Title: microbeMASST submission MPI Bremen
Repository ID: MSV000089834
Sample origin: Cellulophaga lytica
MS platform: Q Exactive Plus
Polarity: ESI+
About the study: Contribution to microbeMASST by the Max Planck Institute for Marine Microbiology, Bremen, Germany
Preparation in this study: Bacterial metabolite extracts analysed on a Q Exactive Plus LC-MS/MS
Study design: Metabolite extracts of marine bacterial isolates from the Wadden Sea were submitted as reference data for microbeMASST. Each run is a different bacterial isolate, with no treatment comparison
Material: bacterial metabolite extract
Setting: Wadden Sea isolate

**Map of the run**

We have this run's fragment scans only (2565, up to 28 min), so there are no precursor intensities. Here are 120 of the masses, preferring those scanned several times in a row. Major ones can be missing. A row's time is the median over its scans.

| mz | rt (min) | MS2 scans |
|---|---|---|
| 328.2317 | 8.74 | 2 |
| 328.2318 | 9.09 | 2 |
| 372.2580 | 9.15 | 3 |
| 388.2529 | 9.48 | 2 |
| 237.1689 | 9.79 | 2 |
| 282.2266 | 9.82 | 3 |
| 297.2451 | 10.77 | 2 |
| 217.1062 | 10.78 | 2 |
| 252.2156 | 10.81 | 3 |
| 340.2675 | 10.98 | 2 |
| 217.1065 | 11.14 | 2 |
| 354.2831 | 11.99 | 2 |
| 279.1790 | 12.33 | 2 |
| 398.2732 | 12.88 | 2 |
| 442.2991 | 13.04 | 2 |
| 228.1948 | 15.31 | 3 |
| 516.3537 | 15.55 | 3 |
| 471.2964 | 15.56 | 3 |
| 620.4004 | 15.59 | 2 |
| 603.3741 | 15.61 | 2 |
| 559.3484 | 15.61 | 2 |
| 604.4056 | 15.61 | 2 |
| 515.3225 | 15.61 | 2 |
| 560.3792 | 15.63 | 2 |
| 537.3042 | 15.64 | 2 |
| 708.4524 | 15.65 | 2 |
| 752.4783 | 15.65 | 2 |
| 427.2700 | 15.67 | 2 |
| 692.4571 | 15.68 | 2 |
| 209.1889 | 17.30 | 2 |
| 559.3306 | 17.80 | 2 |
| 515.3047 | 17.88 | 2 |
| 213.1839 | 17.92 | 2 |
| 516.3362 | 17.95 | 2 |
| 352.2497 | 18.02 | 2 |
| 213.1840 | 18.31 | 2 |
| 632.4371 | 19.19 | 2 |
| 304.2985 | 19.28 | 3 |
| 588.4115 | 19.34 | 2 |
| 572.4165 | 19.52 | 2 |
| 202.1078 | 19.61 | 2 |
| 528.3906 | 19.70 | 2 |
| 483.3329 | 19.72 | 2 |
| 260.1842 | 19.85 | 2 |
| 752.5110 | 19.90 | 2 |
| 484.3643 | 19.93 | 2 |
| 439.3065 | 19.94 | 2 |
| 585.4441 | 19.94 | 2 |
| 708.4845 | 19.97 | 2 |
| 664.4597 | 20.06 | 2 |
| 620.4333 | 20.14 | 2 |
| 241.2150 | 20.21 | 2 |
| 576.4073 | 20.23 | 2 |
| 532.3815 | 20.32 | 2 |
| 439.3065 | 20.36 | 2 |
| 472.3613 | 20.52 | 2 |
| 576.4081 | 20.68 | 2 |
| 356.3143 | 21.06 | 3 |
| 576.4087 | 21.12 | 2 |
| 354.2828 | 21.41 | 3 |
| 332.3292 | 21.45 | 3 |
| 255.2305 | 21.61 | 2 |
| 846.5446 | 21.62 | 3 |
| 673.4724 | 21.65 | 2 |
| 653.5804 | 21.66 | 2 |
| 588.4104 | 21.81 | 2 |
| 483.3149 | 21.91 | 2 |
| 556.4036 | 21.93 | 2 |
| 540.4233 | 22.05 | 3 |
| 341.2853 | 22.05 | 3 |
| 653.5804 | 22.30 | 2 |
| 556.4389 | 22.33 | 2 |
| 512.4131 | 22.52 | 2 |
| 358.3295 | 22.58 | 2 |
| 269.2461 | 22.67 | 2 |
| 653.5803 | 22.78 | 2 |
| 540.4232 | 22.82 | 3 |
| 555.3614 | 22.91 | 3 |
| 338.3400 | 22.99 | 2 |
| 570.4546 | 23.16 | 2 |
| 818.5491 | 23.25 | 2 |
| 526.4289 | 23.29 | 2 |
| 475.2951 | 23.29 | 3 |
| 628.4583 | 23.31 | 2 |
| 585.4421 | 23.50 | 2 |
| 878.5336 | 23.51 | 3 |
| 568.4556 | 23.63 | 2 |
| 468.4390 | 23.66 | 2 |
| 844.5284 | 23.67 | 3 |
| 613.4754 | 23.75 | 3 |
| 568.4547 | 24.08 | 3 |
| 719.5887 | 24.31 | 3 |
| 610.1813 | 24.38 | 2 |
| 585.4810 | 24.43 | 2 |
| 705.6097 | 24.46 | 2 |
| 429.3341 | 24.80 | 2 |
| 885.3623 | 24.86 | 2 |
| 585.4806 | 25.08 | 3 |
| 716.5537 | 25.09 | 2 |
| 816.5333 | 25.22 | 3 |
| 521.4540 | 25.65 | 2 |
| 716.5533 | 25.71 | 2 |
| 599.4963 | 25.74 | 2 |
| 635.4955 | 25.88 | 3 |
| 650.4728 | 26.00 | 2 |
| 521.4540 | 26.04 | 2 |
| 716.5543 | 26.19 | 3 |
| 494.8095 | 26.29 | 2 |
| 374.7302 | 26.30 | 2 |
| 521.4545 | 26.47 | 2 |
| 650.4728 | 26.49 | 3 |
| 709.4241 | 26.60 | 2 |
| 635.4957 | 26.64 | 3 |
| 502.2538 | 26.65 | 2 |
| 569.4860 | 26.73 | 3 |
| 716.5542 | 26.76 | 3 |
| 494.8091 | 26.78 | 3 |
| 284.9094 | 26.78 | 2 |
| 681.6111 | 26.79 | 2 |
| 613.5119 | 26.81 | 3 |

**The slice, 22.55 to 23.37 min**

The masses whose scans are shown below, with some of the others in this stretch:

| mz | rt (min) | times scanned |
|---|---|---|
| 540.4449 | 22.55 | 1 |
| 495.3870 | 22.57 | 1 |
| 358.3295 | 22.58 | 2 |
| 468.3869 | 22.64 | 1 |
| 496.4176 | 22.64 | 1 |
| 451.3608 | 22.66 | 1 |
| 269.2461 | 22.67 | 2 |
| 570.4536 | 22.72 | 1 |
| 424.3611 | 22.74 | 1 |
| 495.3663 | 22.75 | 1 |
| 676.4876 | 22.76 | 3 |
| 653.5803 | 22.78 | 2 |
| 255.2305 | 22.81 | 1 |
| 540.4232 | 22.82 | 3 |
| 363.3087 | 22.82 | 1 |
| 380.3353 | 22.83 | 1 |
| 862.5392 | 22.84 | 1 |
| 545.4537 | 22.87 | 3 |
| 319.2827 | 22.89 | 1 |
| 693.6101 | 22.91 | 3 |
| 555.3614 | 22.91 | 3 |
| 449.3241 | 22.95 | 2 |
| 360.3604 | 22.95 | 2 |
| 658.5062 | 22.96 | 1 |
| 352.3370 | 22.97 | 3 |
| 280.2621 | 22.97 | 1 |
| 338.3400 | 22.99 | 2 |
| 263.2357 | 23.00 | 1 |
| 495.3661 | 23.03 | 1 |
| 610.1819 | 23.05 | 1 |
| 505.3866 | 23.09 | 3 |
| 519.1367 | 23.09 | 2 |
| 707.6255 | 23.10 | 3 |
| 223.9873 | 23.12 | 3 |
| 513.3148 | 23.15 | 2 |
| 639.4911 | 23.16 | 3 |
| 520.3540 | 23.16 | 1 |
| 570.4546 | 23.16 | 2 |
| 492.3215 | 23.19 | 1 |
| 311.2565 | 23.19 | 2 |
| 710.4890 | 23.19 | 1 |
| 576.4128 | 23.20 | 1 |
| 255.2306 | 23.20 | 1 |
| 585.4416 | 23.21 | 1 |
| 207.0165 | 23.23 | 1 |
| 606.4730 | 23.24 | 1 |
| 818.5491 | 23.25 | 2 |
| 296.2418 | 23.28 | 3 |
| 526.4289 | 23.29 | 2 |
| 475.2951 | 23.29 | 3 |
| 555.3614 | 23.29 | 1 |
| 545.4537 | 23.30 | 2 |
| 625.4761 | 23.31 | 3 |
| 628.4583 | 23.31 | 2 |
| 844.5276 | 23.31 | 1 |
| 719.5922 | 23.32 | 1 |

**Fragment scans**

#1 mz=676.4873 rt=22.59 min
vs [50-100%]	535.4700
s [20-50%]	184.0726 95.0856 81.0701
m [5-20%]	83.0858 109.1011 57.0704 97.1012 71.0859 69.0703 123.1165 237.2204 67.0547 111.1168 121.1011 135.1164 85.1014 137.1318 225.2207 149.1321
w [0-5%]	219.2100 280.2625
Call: Composition C36H71NO8P+; not identified further. Confidence 1.00. Likely class: Glycerophospholipids.
Fragment ions: 535.4700 C34H63O4+ | 280.2625 C18H34NO+ | 237.2204 C16H29O+ | 225.2207 C15H29O+ | 219.2100 C16H27+ | 184.0726 C5H15NO4P+ | 149.1321 C11H17+ | 137.1318 C10H17+ | 135.1164 C10H15+ | 123.1165 C9H15+ | 121.1011 C9H13+ | 111.1168 C8H15+ | 109.1011 C8H13+ | 97.1012 C7H13+ | 95.0856 C7H11+ | 85.1014 C6H13+ | 83.0858 C6H11+ | 81.0701 C6H9+ | 71.0859 C5H11+ | 69.0703 C5H9+ | 67.0547 C5H7+ | 57.0704 C4H9+

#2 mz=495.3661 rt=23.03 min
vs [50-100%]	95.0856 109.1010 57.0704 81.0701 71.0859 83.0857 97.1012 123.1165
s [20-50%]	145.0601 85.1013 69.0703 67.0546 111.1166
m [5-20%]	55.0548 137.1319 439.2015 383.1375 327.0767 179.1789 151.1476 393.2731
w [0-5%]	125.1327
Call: Small ions: 151.1476 C11H19+, 145.0601 C5H9N2O3+, 137.1319 C10H17+, 123.1165 C9H15+, 111.1166 C8H15+, 109.1010 C8H13+, 97.1012 C7H13+, 95.0856 C7H11+, 85.1013 C6H13+, 83.0857 C6H11+, 81.0701 C6H9+, 71.0859 C5H11+, 69.0703 C5H9+, 67.0546 C5H7+.

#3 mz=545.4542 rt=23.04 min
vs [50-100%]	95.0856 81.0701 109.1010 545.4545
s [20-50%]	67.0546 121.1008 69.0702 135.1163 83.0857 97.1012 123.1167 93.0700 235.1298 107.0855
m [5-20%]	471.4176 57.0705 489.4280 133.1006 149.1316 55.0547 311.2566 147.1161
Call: Tentative composition C35H61O4+. Confidence 0.70.
Fragment ions: 545.4545 C35H61O4+ (precursor) | 489.4280 C32H57O3+ (loss of C3H4O) | 471.4176 C32H55O2+ (loss of C3H6O2) | 311.2566 C19H35O3+ | 149.1316 C11H17+ | 147.1161 C11H15+ | 135.1163 C10H15+ | 133.1006 C10H13+ | 123.1167 C9H15+ | 121.1008 C9H13+ | 109.1010 C8H13+ | 107.0855 C8H11+ | 97.1012 C7H13+ | 95.0856 C7H11+ | 93.0700 C7H9+ | 83.0857 C6H11+ | 81.0701 C6H9+ | 69.0702 C5H9+ | 67.0546 C5H7+ | 57.0705 C4H9+ | 55.0547 C4H7+

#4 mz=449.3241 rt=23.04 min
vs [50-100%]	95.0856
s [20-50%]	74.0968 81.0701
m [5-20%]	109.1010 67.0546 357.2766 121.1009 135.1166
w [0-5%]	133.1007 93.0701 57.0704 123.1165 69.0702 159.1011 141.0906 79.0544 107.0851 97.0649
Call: Tentative composition C27H45O5+. Confidence 0.64.
Fragment ions: 159.1011 C8H15O3+ | 135.1166 C10H15+ | 133.1007 C10H13+ | 123.1165 C9H15+ | 121.1009 C9H13+ | 109.1010 C8H13+ | 95.0856 C7H11+ | 93.0701 C7H9+ | 81.0701 C6H9+ | 69.0702 C5H9+ | 67.0546 C5H7+ | 57.0704 C4H9+

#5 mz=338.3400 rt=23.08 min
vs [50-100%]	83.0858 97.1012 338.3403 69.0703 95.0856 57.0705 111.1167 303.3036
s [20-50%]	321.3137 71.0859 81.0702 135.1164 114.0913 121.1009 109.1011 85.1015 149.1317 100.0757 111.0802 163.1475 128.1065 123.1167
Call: C22H44NO+; most likely C22H43NO as [M+H]+. No structure assigned. Confidence 0.96. Likely class: Fatty Acyls.
Fragment ions: 338.3403 C22H44NO+ (precursor) | 321.3137 C22H41O+ (loss of NH3) | 303.3036 C22H39+ (loss of H2O + NH3) | 163.1475 C12H19+ | 149.1317 C11H17+ | 135.1164 C10H15+ | 128.1065 C7H14NO+ | 123.1167 C9H15+ | 121.1009 C9H13+ | 114.0913 C6H12NO+ | 111.1167 C8H15+ | 111.0802 C7H11O+ | 109.1011 C8H13+ | 100.0757 C5H10NO+ | 97.1012 C7H13+ | 95.0856 C7H11+ | 85.1015 C6H13+ | 83.0858 C6H11+ | 81.0702 C6H9+ | 71.0859 C5H11+ | 69.0703 C5H9+ | 57.0705 C4H9+

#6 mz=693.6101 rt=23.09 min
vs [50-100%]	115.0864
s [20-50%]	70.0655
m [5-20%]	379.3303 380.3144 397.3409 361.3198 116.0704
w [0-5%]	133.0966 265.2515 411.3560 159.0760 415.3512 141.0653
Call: C42H81N2O5+; most likely C42H80N2O5 as [M+H]+. No structure assigned. Confidence 0.98. Likely class: Carboxylic acids and derivatives.
Chance of each structure for C42H80N2O5 [M+H]+: CCCCCCCCCCCCCCCC(CC(=O)NC(CCCN)C(=O)O)OC(=O)CCCCCCCCCC1CC1CCCCCC: 0.24 | CCCCCCCCCC=CCCCCCCCC(=O)OC(CCCCCCCCC)CCCCCCCC(=O)NC(CCCN)C(=O)O: 0.03 | CCCCCCCCC=CCCCCCCCCC(=O)OC(CCCCCCCCCCCCCCC)CC(=O)NC(CCCN)C(=O)O (in silico): 0.03 | something else: 0.70
Fragment ions: 397.3409 C23H45N2O3+ | 380.3144 C23H42NO3+ | 379.3303 C23H43N2O2+ | 361.3198 C23H41N2O+ | 133.0966 C5H13N2O2+ | 116.0704 C5H10NO2+ | 115.0864 C5H11N2O+ | 70.0655 C4H8N+

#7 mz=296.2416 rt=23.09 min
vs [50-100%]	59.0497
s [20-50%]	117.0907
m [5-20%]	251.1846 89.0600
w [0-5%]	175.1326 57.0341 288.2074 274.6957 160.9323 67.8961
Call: C14H34NO5+; most likely C14H30O5 as [M+NH4]+. No structure assigned. Confidence 0.71.
Chance of each structure for C14H30O5 [M+NH4]+: CCOCC(C)OCC(C)OCC(C)OCC(C)O: 0.27 | 2-[2-[2-(2-ethoxypropoxy)propoxy]propoxy]propan-1-ol, CCOC(C)COC(C)COC(C)COC(C)CO: 0.08 | CCOCCCOCCCOCCCOCCCO (in silico): 0.03 | something else: 0.62
Fragment ions: 251.1846 C12H27O5+ (loss of C2H7N) | 117.0907 C6H13O2+ | 89.0600 C4H9O2+ | 59.0497 C3H7O+

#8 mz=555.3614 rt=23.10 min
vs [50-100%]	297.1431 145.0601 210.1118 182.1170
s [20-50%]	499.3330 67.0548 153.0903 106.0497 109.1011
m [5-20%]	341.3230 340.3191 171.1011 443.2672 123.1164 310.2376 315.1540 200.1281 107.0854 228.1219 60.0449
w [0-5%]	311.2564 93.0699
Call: C29H51N2O8+; most likely C29H50N2O8 as [M+H]+. No structure assigned. Confidence 0.85.
Fragment ions: 443.2672 C26H37NO5+• | 315.1540 C14H23N2O6+ | 310.2376 C18H32NO3+ | 297.1431 C14H21N2O5+ | 228.1219 C11H18NO4+ | 210.1118 C11H16NO3+ | 200.1281 C10H18NO3+ | 182.1170 C10H16NO2+ | 171.1011 C9H15O3+ | 153.0903 C9H13O2+ | 145.0601 C5H9N2O3+ | 123.1164 C9H15+ | 109.1011 C8H13+ | 107.0854 C8H11+ | 106.0497 C3H8NO3+ | 93.0699 C7H9+ | 67.0548 C5H7+ | 60.0449 C2H6NO+

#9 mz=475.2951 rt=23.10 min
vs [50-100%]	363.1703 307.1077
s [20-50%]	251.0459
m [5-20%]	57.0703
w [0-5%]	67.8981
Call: Tentatively bis(2,4-ditert-butylphenyl) hydrogen phosphate, CC(C)(C)c1ccc(OP(=O)(O)Oc2ccc(C(C)(C)C)cc2C(C)(C)C)c(C(C)(C)C)c1 (C28H43O4P, [M+H]+). Confidence 0.58. Likely class: Organic phosphoric acids and derivatives.
Chance of each structure for C28H43O4P [M+H]+: bis(2,4-ditert-butylphenyl) hydrogen phosphate, CC(C)(C)c1ccc(OP(=O)(O)Oc2ccc(C(C)(C)C)cc2C(C)(C)C)c(C(C)(C)C)c1: 0.58 | something else: 0.42
Fragment ions: 363.1703 C20H28O4P+ | 251.0459 C12H12O4P+ | 57.0703 C4H9+

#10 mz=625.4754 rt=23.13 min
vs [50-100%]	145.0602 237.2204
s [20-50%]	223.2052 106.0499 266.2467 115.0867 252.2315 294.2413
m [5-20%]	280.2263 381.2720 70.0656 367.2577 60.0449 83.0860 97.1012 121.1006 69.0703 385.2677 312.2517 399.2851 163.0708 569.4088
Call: C35H65N2O7+; most likely C35H64N2O7 as [M+H]+. No structure assigned. Confidence 0.98. Likely class: Carboxylic acids and derivatives.
Chance of each structure for C35H64N2O7 [M+H]+: CC(C)CCCCCCCC=CCCC(=O)OC(CCCCCCCCCC(C)C)CC(=O)NCC(=O)NC(CO)C(=O)O (in silico): 0.06 | CCCCCC=CCCCCCCCC(=O)OC(CCCCCCC)CCCCCCC(=O)NCC(=O)NC(CO)C(=O)O: 0.05 | something else: 0.89
Fragment ions: 399.2851 C21H39N2O5+ | 367.2577 C20H35N2O4+ | 280.2263 C17H30NO2+ | 266.2467 C17H32NO+ | 252.2315 C16H30NO+ | 237.2204 C16H29O+ | 223.2052 C15H27O+ | 163.0708 C5H11N2O4+ | 145.0602 C5H9N2O3+ | 121.1006 C9H13+ | 115.0867 C5H11N2O+ | 106.0499 C3H8NO3+ | 97.1012 C7H13+ | 83.0860 C6H11+ | 70.0656 C4H8N+ | 69.0703 C5H9+ | 60.0449 C2H6NO+

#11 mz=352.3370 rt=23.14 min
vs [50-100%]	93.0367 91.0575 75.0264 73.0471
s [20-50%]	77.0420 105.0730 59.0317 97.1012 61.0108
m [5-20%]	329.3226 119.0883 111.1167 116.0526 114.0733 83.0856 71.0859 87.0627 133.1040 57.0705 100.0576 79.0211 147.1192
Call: Small ions: 111.1167 C8H15+, 97.1012 C7H13+, 83.0856 C6H11+, 71.0859 C5H11+.

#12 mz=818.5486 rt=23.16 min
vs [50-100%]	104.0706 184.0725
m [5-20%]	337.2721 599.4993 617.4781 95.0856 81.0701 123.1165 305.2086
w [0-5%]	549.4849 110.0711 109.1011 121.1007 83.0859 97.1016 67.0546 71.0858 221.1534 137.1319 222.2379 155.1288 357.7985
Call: Small ions: 123.1165 C9H15+, 104.0706 C4H10NO2+, 95.0856 C7H11+, 81.0701 C6H9+.

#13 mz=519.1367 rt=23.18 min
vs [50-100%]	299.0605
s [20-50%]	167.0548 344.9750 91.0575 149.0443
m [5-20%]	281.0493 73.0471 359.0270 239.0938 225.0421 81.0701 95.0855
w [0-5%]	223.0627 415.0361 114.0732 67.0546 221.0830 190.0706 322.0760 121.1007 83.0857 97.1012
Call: Small ions: 149.0443 C5H9O5+, 95.0855 C7H11+, 81.0701 C6H9+.

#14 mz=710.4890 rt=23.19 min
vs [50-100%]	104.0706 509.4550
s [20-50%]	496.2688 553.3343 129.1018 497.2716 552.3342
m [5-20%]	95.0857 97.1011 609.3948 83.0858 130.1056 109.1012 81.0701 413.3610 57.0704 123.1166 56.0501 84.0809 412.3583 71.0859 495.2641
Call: Small ions: 129.1018 C6H13N2O+, 123.1166 C9H15+, 109.1012 C8H13+, 104.0706 C4H10NO2+, 97.1011 C7H13+, 95.0857 C7H11+, 84.0809 C5H10N+, 83.0858 C6H11+, 81.0701 C6H9+, 71.0859 C5H11+.

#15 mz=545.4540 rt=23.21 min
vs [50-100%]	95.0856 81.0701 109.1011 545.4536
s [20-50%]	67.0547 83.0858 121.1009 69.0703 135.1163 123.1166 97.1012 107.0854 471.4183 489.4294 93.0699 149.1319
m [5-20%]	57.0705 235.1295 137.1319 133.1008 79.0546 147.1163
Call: Tentative composition C35H61O4+. Confidence 0.70.
Fragment ions: 545.4536 C35H61O4+ (precursor) | 489.4294 C32H57O3+ (loss of C3H4O) | 471.4183 C32H55O2+ (loss of C3H6O2) | 149.1319 C11H17+ | 147.1163 C11H15+ | 137.1319 C10H17+ | 135.1163 C10H15+ | 133.1008 C10H13+ | 123.1166 C9H15+ | 121.1009 C9H13+ | 109.1011 C8H13+ | 107.0854 C8H11+ | 97.1012 C7H13+ | 95.0856 C7H11+ | 93.0699 C7H9+ | 83.0858 C6H11+ | 81.0701 C6H9+ | 79.0546 C6H7+ | 69.0703 C5H9+ | 67.0547 C5H7+ | 57.0705 C4H9+

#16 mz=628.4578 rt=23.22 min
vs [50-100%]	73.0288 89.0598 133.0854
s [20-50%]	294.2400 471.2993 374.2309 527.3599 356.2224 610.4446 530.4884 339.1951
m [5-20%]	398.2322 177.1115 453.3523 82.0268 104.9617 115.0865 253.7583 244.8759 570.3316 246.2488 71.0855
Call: Tentative composition C33H67NNaO6S+. This ion alone may not settle the call. Confidence 0.79.
Fragment ions: 610.4446 C33H65NNaO5S+ (loss of H2O) | 530.4884 C33H65NNaO2+ (loss of H2O4S) | 398.2322 C19H37NNaO4S+ | 356.2224 C17H35NNaO3S+ | 294.2400 C16H33NNaO2+ | 104.9617 H2NaO3S+ | 82.0268 C2H5NNaO+ | 73.0288 C3H5O2+ | 71.0855 C5H11+

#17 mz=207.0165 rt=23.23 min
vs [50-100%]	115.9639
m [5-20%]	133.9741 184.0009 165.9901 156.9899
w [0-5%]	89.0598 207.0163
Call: Reads as inorganic or metal-containing ion. Confidence 0.80.

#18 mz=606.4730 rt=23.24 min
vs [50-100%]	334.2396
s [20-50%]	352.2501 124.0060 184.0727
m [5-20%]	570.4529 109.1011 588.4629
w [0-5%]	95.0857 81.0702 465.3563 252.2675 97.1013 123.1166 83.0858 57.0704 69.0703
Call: C33H68NO6S+; most likely C33H67NO6S as [M+H]+. No structure assigned. Confidence 0.86. Likely class: Fatty Acyls.
Chance of each structure for C33H67NO6S [M+H]+: CC(C)CCCCCCCCCCCC(O)C(=O)NC(CS(=O)(=O)O)C(O)CCCCCCCCCCCC(C)C (in silico): 0.07 | CCCCCCCCCCCCCCC(O)C(=O)NC(CS(=O)(=O)O)C(O)CCCCCCCCCCCCCC: 0.04 | something else: 0.89
Fragment ions: 588.4629 C33H66NO5S+ (loss of H2O) | 570.4529 C33H64NO4S+ (loss of 2 H2O) | 352.2501 C17H38NO4S+ | 334.2396 C17H36NO3S+ | 124.0060 C2H6NO3S+ | 109.1011 C8H13+ | 95.0857 C7H11+ | 81.0702 C6H9+

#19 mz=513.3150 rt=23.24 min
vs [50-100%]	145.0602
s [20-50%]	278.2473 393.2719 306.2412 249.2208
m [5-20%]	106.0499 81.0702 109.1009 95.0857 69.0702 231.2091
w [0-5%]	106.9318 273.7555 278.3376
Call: C26H45N2O8+; most likely C26H44N2O8 as [M+H]+. No structure assigned. Confidence 0.83.
Fragment ions: 278.2473 C18H32NO+ | 249.2208 C17H29O+ | 145.0602 C5H9N2O3+ | 109.1009 C8H13+ | 106.0499 C3H8NO3+ | 95.0857 C7H11+ | 81.0702 C6H9+ | 69.0702 C5H9+

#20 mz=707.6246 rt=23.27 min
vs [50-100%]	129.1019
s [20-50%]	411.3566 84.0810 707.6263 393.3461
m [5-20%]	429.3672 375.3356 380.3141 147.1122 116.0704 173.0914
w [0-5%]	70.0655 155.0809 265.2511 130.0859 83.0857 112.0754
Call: Tentative composition C43H83N2O5+. Confidence 0.78.
Fragment ions: 707.6263 C43H83N2O5+ (precursor) | 429.3672 C24H49N2O4+ | 411.3566 C24H47N2O3+ | 393.3461 C24H45N2O2+ | 375.3356 C24H43N2O+ | 173.0914 C7H13N2O3+ | 155.0809 C7H11N2O2+ | 147.1122 C6H15N2O2+ | 129.1019 C6H13N2O+ | 116.0704 C5H10NO2+ | 84.0810 C5H10N+ | 70.0655 C4H8N+

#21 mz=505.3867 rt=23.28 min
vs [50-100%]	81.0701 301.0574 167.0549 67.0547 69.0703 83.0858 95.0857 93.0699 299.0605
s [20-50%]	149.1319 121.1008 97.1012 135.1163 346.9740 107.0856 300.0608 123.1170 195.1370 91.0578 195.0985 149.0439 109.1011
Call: Tentative composition C31H53O5+.
Fragment ions: 195.1370 C12H19O2+ | 149.1319 C11H17+ | 149.0439 C5H9O5+ | 135.1163 C10H15+ | 123.1170 C9H15+ | 121.1008 C9H13+ | 109.1011 C8H13+ | 107.0856 C8H11+ | 97.1012 C7H13+ | 95.0857 C7H11+ | 93.0699 C7H9+ | 83.0858 C6H11+ | 81.0701 C6H9+ | 69.0703 C5H9+ | 67.0547 C5H7+

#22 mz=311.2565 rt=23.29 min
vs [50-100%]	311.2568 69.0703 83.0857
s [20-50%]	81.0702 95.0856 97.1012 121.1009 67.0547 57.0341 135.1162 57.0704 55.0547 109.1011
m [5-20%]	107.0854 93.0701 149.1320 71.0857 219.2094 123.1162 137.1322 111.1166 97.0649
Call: A weak lead: MG 16:1, C19H36O4, [M+H-H2O]+. Confidence 0.53.
Fragment ions: 311.2568 C19H35O3+ (precursor) | 149.1320 C11H17+ | 137.1322 C10H17+ | 135.1162 C10H15+ | 123.1162 C9H15+ | 121.1009 C9H13+ | 111.1166 C8H15+ | 109.1011 C8H13+ | 107.0854 C8H11+ | 97.1012 C7H13+ | 97.0649 C6H9O+ | 95.0856 C7H11+ | 93.0701 C7H9+ | 83.0857 C6H11+ | 81.0702 C6H9+ | 71.0857 C5H11+ | 69.0703 C5H9+ | 67.0547 C5H7+ | 57.0704 C4H9+ | 57.0341 C3H5O+ | 55.0547 C4H7+

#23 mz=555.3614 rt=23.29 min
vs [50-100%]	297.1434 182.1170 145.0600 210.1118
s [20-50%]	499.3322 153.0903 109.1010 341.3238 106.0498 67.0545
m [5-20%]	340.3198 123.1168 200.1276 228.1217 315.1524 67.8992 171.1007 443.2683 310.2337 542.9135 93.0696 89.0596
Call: C29H51N2O8+; most likely C29H50N2O8 as [M+H]+. No structure assigned. Confidence 0.84.
Fragment ions: 340.3198 C21H42NO2+ | 297.1434 C14H21N2O5+ | 210.1118 C11H16NO3+ | 200.1276 C10H18NO3+ | 182.1170 C10H16NO2+ | 171.1007 C9H15O3+ | 153.0903 C9H13O2+ | 145.0600 C5H9N2O3+ | 123.1168 C9H15+ | 109.1010 C8H13+ | 106.0498 C3H8NO3+ | 93.0696 C7H9+ | 67.0545 C5H7+

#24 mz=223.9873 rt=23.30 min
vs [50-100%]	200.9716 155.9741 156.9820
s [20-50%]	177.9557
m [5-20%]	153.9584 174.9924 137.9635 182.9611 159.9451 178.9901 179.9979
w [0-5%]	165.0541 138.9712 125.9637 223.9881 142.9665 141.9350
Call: Reads as inorganic or metal-containing ion. Confidence 0.80.

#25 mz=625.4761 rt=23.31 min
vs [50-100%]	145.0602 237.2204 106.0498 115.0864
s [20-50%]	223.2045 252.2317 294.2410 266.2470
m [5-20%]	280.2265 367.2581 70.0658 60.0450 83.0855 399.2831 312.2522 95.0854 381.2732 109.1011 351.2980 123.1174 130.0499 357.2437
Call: C35H65N2O7+; most likely C35H64N2O7 as [M+H]+. No structure assigned. Confidence 0.97. Likely class: Carboxylic acids and derivatives.
Chance of each structure for C35H64N2O7 [M+H]+: CC(C)CCCCCCCC=CCCC(=O)OC(CCCCCCCCCC(C)C)CC(=O)NCC(=O)NC(CO)C(=O)O (in silico): 0.06 | CCCCCC=CCCCCCCCC(=O)OC(CCCCCCC)CCCCCCC(=O)NCC(=O)NC(CO)C(=O)O: 0.05 | something else: 0.89
Fragment ions: 381.2732 C21H37N2O4+ | 367.2581 C20H35N2O4+ | 312.2522 C18H34NO3+ | 280.2265 C17H30NO2+ | 266.2470 C17H32NO+ | 252.2317 C16H30NO+ | 237.2204 C16H29O+ | 223.2045 C15H27O+ | 145.0602 C5H9N2O3+ | 130.0499 C5H8NO3+ | 123.1174 C9H15+ | 115.0864 C5H11N2O+ | 109.1011 C8H13+ | 106.0498 C3H8NO3+ | 95.0854 C7H11+ | 83.0855 C6H11+ | 70.0658 C4H8N+ | 60.0450 C2H6NO+

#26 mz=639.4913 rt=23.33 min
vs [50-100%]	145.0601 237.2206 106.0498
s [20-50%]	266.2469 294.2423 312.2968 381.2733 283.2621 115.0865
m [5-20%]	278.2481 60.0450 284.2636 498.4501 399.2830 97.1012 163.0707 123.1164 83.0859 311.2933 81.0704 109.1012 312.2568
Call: C36H67N2O7+; most likely C36H66N2O7 as [M+H]+. No structure assigned. Confidence 0.97. Likely class: Carboxylic acids and derivatives.
Fragment ions: 498.4501 C30H60NO4+ | 381.2733 C21H37N2O4+ | 311.2933 C20H39O2+ | 294.2423 C18H32NO2+ | 283.2621 C18H35O2+ | 278.2481 C18H32NO+ | 266.2469 C17H32NO+ | 237.2206 C16H29O+ | 163.0707 C5H11N2O4+ | 145.0601 C5H9N2O3+ | 123.1164 C9H15+ | 115.0865 C5H11N2O+ | 109.1012 C8H13+ | 106.0498 C3H8NO3+ | 97.1012 C7H13+ | 83.0859 C6H11+ | 81.0704 C6H9+ | 60.0450 C2H6NO+

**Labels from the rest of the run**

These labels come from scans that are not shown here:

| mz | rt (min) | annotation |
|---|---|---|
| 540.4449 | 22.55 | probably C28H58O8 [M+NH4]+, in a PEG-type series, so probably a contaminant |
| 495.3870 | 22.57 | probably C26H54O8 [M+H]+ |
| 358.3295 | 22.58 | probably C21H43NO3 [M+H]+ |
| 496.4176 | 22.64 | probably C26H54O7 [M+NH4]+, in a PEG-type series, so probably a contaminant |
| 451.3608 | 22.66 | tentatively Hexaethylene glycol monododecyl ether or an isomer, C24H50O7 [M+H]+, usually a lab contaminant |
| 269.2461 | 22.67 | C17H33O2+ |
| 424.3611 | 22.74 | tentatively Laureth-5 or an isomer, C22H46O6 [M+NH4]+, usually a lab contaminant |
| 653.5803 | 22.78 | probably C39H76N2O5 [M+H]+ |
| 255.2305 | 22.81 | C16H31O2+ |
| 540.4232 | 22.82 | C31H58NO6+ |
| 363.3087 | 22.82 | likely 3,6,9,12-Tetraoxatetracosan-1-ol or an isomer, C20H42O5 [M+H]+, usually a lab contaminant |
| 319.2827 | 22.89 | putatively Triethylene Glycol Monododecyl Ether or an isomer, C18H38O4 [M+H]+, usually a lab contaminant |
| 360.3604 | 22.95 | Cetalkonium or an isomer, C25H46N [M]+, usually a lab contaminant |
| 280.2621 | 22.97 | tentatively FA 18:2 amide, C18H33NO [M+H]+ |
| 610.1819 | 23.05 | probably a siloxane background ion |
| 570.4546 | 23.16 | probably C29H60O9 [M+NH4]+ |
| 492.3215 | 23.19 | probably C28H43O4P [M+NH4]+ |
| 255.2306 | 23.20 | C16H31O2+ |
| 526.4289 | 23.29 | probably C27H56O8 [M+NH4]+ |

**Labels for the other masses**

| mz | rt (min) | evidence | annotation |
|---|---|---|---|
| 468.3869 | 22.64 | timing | probably [M+NH4]+ of the molecule that gives 451.3608 (tentatively Hexaethylene glycol monododecyl ether or an isomer), usually a lab contaminant |
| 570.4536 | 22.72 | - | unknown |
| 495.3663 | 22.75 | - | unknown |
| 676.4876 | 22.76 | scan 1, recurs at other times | C36H71NO8P+ (perhaps background, or a peak's tail) |
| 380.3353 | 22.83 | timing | probably [M+NH4]+ of the molecule that gives 363.3087 (likely 3,6,9,12-Tetraoxatetracosan-1-ol or an isomer), usually a lab contaminant |
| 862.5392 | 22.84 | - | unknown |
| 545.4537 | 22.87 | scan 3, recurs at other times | tentatively C35H61O4+ (perhaps background, or a peak's tail) |
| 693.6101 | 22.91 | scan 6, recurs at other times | probably C42H80N2O5 [M+H]+ (perhaps background, or a peak's tail) |
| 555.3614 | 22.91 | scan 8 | probably C29H50N2O8 [M+H]+ |
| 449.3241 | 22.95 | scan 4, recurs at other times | tentatively C27H45O5+ (perhaps background, or a peak's tail) |
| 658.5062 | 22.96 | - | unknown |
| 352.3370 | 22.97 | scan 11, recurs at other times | unknown (perhaps background, or a peak's tail) |
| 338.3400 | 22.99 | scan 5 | probably C22H43NO [M+H]+ |
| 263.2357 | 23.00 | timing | probably [M+H-NH3]+ of the molecule that gives 280.2621 (tentatively FA 18:2 amide) |
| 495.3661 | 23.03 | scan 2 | unknown |
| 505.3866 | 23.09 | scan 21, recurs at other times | tentatively C31H53O5+ (perhaps background, or a peak's tail) |
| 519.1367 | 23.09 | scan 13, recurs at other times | unknown (perhaps background, or a peak's tail) |
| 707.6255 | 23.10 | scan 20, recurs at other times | tentatively C43H83N2O5+ (perhaps background, or a peak's tail) |
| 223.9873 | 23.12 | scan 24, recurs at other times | probably an inorganic or metal-containing ion (perhaps background, or a peak's tail) |
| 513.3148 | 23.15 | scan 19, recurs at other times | probably C26H44N2O8 [M+H]+ (perhaps background, or a peak's tail) |
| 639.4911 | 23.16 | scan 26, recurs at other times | probably C36H66N2O7 [M+H]+ (perhaps background, or a peak's tail) |
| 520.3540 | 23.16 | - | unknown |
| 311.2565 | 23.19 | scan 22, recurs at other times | tentatively MG 16:1, C19H36O4 [M+H-H2O]+ (perhaps background, or a peak's tail) |
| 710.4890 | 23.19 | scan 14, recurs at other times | unknown (perhaps background, or a peak's tail) |
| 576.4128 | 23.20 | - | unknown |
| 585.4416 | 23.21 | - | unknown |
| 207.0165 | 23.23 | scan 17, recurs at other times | probably an inorganic or metal-containing ion (perhaps background, or a peak's tail) |
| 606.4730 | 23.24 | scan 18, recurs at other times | probably C33H67NO6S [M+H]+ (perhaps background, or a peak's tail) |
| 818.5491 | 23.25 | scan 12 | unknown |
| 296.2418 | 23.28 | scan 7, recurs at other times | probably C14H30O5 [M+NH4]+ (perhaps background, or a peak's tail) |
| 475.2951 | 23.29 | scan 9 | tentatively bis(2,4-ditert-butylphenyl) hydrogen phosphate, C28H43O4P [M+H]+, usually a lab contaminant |
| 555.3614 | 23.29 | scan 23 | probably C29H50N2O8 [M+H]+ |
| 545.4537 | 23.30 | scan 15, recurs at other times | tentatively C35H61O4+ (perhaps background, or a peak's tail) |
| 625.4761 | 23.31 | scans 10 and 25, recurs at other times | probably C35H64N2O7 [M+H]+ (perhaps background, or a peak's tail) |
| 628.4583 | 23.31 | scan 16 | tentatively C33H67NNaO6S+ |
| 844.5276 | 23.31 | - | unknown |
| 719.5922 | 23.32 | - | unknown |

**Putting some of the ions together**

- At 22.66 min, 2 masses probably come from one molecule, tentatively Hexaethylene glycol monododecyl ether or an isomer (C24H50O7), usually a lab contaminant: 451.3608 [M+H]+ and 468.3869 [M+NH4]+.
- At 22.82 min, 2 masses probably come from one molecule, likely 3,6,9,12-Tetraoxatetracosan-1-ol or an isomer (C20H42O5), usually a lab contaminant: 363.3087 [M+H]+ and 380.3353 [M+NH4]+.
- At 22.97 min, 2 masses probably come from one molecule, tentatively FA 18:2 amide (C18H33NO): 280.2621 [M+H]+ and 263.2357 [M+H-NH3]+.